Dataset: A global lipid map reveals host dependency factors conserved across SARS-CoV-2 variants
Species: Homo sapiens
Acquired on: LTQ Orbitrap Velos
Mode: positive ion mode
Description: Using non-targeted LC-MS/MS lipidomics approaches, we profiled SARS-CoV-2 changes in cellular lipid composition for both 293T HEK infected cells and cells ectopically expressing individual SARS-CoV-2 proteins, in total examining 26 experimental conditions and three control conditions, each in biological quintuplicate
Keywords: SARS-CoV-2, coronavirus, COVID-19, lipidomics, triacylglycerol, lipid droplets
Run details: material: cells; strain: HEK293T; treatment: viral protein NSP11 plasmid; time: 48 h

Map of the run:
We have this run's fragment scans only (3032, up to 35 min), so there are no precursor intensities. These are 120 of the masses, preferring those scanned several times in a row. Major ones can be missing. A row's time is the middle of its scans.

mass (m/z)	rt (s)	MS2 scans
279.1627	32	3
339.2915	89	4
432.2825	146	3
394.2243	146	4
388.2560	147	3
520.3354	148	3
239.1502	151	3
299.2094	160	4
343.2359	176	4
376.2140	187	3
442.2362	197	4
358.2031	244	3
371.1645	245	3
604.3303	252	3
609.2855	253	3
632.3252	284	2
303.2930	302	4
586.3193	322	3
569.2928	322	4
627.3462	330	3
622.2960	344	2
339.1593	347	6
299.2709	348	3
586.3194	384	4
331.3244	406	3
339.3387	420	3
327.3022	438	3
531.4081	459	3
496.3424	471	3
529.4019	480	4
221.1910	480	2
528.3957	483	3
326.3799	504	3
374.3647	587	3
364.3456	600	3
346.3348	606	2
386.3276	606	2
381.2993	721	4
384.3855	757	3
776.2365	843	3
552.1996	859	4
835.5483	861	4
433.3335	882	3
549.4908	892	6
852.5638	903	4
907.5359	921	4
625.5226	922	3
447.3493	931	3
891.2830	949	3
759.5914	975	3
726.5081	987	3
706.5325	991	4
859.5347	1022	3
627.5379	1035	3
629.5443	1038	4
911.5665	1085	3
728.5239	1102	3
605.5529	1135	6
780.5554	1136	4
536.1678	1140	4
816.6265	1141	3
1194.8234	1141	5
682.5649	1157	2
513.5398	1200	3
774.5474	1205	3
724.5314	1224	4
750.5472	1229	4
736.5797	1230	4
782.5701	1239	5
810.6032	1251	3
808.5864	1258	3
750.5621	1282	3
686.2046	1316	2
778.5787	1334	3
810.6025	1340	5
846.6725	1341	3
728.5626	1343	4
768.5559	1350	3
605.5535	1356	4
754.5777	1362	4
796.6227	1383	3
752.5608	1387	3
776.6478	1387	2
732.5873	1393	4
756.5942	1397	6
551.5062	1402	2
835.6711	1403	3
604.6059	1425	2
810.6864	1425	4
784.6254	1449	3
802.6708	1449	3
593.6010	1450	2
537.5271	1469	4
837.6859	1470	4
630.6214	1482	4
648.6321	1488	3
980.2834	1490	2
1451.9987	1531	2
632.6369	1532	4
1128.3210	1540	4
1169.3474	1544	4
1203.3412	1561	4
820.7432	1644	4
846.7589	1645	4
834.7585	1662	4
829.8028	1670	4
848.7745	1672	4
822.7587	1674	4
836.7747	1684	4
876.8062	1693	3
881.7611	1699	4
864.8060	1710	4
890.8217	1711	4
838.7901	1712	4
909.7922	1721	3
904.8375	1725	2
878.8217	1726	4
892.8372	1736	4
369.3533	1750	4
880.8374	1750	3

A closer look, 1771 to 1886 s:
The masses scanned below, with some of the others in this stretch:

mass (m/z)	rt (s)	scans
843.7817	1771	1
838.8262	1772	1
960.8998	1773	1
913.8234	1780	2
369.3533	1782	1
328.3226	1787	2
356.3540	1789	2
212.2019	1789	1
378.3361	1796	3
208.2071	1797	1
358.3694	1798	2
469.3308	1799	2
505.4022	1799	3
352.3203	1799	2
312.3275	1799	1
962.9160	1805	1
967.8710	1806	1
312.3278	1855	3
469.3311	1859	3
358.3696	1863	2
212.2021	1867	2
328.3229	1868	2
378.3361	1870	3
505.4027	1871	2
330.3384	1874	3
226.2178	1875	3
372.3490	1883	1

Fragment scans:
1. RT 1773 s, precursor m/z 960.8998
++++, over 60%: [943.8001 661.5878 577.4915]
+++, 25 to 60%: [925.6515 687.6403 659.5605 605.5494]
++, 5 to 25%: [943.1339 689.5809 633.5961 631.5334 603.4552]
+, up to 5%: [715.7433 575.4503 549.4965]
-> Tentative composition C61H118NO6+. Some main peaks are unassigned, so the spectrum may be mixed.

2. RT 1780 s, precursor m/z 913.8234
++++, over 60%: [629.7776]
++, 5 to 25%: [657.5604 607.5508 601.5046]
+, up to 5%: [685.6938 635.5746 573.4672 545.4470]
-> Ion formula C57H110NaO6+; adduct and structure open. This ion alone may not settle the call.

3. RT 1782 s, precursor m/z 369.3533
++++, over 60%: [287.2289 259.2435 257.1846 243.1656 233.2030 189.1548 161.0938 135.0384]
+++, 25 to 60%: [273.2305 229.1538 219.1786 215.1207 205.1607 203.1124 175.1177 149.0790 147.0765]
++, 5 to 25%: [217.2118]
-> Ion formula C27H45+; adduct and structure open. A better scan would help confirm this. Some main peaks are unassigned, so the spectrum may be mixed.

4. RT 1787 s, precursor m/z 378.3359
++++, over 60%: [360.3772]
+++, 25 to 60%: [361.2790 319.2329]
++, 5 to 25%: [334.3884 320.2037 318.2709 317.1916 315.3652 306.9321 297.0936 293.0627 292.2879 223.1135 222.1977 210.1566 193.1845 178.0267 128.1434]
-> Ion formula C22H45NNaO2+; adduct and structure open. This ion alone may not settle the call. Some main peaks are unassigned, so the spectrum may be mixed.

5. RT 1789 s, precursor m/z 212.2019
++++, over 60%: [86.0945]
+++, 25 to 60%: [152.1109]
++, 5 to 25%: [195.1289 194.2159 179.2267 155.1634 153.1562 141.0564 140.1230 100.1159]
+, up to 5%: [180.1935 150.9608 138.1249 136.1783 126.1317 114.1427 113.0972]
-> Tentative composition C13H26NO+. A better scan would help confirm this. Some main peaks are unassigned, so the spectrum may be mixed.

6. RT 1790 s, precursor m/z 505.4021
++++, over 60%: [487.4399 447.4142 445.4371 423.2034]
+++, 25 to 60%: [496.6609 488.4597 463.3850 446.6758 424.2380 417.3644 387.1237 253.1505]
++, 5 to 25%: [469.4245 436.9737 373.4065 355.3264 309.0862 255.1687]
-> Tentative composition C30H53N2O4+. A better scan would help confirm this. Some main peaks are unassigned, so the spectrum may be mixed.

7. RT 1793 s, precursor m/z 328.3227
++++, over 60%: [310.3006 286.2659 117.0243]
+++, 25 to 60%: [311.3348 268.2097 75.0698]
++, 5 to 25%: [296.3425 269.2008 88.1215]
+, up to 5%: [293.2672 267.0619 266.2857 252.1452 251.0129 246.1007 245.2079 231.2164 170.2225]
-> Tentative composition C20H42NO2+. Some main peaks are unassigned, so the spectrum may be mixed.

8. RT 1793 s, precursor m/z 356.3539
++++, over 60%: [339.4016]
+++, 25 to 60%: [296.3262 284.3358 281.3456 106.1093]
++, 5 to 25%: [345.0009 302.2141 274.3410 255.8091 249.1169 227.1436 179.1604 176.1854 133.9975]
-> Tentative composition C22H46NO2+. A better scan would help confirm this.

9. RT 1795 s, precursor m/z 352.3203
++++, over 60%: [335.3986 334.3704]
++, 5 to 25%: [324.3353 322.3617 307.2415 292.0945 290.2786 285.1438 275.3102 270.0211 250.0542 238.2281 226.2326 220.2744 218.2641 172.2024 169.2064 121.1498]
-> Tentative composition C20H43NNaO2+. This ion alone may not settle the call. Some main peaks are unassigned, so the spectrum may be mixed.

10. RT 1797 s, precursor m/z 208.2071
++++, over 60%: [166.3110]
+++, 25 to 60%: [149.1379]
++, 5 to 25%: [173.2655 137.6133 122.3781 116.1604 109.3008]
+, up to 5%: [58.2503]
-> Tentative composition C14H26N+. A better scan would help confirm this. Some main peaks are unassigned, so the spectrum may be mixed.

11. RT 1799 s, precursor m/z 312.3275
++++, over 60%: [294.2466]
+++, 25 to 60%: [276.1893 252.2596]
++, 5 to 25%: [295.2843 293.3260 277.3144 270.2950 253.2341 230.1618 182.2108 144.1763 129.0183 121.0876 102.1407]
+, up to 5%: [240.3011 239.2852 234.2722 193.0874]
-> Tentative composition C20H42NO+. A better scan would help confirm this. Some main peaks are unassigned, so the spectrum may be mixed.

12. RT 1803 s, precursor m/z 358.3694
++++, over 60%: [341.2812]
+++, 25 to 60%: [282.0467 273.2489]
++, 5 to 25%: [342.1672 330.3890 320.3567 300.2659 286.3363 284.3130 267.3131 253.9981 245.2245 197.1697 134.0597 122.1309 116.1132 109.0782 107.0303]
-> Tentative composition C22H48NO2+. A better scan would help confirm this.

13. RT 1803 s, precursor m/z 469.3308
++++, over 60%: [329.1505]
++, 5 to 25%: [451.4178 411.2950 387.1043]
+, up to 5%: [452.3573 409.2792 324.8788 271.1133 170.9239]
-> Tentative composition C28H46NaO4+. A better scan would help confirm this. Some main peaks are unassigned, so the spectrum may be mixed.

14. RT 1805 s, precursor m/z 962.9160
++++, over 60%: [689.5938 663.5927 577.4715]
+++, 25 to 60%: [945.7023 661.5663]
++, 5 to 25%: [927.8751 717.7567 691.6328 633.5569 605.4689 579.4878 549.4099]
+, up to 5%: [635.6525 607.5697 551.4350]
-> Tentative composition C61H120NO6+. Some main peaks are unassigned, so the spectrum may be mixed.

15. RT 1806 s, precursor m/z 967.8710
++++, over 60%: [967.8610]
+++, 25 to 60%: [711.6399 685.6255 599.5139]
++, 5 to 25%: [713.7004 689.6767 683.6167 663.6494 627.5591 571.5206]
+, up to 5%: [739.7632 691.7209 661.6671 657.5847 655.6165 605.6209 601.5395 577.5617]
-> Ion formula C61H116NaO6+; adduct and structure open. This ion alone may not settle the call.

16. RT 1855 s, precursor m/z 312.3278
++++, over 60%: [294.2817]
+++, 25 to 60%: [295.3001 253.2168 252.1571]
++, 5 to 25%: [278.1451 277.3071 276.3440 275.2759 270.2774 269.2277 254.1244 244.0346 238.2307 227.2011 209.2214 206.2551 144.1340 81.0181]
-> Ion formula C20H42NO+; adduct and structure open. A better scan would help confirm this. Some main peaks are unassigned, so the spectrum may be mixed.

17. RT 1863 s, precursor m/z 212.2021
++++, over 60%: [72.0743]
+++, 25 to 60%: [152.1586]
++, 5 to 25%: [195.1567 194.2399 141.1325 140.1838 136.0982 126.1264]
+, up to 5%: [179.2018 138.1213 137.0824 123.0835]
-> Ion formula C13H26NO+; adduct and structure open. A better scan would help confirm this. Some main peaks are unassigned, so the spectrum may be mixed.

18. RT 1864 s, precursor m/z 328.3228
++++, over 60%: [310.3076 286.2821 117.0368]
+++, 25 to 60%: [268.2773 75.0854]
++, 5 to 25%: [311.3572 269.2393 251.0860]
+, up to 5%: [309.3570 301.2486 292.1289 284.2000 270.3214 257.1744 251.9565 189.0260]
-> Tentative composition C20H42NO2+. A better scan would help confirm this. Some main peaks are unassigned, so the spectrum may be mixed.

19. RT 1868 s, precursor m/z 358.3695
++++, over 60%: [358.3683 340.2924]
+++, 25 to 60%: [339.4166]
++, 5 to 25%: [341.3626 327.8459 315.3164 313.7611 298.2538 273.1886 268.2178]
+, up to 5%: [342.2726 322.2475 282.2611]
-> Tentative composition C22H48NO2+. A better scan would help confirm this.

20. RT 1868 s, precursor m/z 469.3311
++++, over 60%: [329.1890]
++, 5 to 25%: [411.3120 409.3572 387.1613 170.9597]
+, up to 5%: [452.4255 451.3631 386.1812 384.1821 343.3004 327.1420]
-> Tentative composition C28H46NaO4+. A better scan would help confirm this. Some main peaks are unassigned, so the spectrum may be mixed.

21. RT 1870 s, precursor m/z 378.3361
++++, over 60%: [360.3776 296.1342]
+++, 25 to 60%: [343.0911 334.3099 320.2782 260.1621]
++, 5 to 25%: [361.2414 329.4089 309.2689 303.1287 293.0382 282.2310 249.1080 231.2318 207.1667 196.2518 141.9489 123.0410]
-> Ion formula C22H45NNaO2+; adduct and structure open. This ion alone may not settle the call. Some main peaks are unassigned, so the spectrum may be mixed.

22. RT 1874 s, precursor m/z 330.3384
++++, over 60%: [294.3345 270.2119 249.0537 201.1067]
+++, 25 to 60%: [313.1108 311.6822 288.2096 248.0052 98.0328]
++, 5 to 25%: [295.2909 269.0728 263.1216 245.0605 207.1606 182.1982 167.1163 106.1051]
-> Ion formula C20H44NO2+; adduct and structure open. A better scan would help confirm this. Some main peaks are unassigned, so the spectrum may be mixed.

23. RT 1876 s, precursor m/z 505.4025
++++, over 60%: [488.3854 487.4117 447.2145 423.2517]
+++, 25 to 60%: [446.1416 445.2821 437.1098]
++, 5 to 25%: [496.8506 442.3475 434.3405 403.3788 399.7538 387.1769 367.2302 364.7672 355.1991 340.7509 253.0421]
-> Tentative composition C30H53N2O4+. A better scan would help confirm this. Some main peaks are unassigned, so the spectrum may be mixed.

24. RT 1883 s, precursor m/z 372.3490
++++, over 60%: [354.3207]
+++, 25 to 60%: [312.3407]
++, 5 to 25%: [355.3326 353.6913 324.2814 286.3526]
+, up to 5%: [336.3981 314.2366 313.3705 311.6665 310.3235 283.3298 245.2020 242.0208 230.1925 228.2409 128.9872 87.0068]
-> Tentative composition C22H46NO3+. Some main peaks are unassigned, so the spectrum may be mixed.

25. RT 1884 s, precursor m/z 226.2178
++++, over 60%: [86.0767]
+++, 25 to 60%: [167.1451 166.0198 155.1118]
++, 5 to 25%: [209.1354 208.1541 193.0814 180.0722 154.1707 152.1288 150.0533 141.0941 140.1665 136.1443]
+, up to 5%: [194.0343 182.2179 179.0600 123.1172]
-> Tentative composition C14H28NO+. A better scan would help confirm this. Some main peaks are unassigned, so the spectrum may be mixed.

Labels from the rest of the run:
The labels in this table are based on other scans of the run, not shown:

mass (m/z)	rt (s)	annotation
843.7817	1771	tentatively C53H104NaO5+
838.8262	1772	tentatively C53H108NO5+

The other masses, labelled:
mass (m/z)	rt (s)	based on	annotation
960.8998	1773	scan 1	tentatively C61H118NO6+ (the spectrum may be mixed)
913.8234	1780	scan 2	probably C57H110NaO6+
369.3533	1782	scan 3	probably C27H45+ (the spectrum may be mixed)
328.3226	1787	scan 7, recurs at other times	tentatively C20H42NO2+ (the spectrum may be mixed) (perhaps background, or a peak's tail)
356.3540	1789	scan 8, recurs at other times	tentatively C22H46NO2+ (perhaps background, or a peak's tail)
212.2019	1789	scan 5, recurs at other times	tentatively C13H26NO+ (the spectrum may be mixed) (perhaps background, or a peak's tail)
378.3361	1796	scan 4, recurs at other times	probably C22H45NNaO2+ (the spectrum may be mixed) (perhaps background, or a peak's tail)
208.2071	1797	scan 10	tentatively C14H26N+ (the spectrum may be mixed)
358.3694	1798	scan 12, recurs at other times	tentatively C22H48NO2+ (perhaps background, or a peak's tail)
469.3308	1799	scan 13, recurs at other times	tentatively C28H46NaO4+ (the spectrum may be mixed) (perhaps background, or a peak's tail)
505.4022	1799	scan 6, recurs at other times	tentatively C30H53N2O4+ (the spectrum may be mixed) (perhaps background, or a peak's tail)
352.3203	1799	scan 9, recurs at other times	tentatively C20H43NNaO2+ (the spectrum may be mixed) (perhaps background, or a peak's tail)
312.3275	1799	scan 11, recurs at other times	tentatively C20H42NO+ (the spectrum may be mixed) (perhaps background, or a peak's tail)
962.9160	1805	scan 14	tentatively C61H120NO6+ (the spectrum may be mixed)
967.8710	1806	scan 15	probably C61H116NaO6+
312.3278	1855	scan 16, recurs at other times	probably C20H42NO+ (the spectrum may be mixed) (perhaps background, or a peak's tail)
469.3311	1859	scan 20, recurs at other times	tentatively C28H46NaO4+ (the spectrum may be mixed) (perhaps background, or a peak's tail)
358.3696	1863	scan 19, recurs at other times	tentatively C22H48NO2+ (perhaps background, or a peak's tail)
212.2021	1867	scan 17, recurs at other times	probably C13H26NO+ (the spectrum may be mixed) (perhaps background, or a peak's tail)
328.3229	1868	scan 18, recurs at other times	tentatively C20H42NO2+ (the spectrum may be mixed) (perhaps background, or a peak's tail)
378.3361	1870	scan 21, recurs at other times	probably C22H45NNaO2+ (the spectrum may be mixed) (perhaps background, or a peak's tail)
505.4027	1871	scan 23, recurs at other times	tentatively C30H53N2O4+ (the spectrum may be mixed) (perhaps background, or a peak's tail)
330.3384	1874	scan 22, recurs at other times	probably C20H44NO2+ (the spectrum may be mixed) (perhaps background, or a peak's tail)
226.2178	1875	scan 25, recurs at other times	tentatively C14H28NO+ (the spectrum may be mixed) (perhaps background, or a peak's tail)
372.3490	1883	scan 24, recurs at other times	tentatively C22H46NO3+ (the spectrum may be mixed) (perhaps background, or a peak's tail)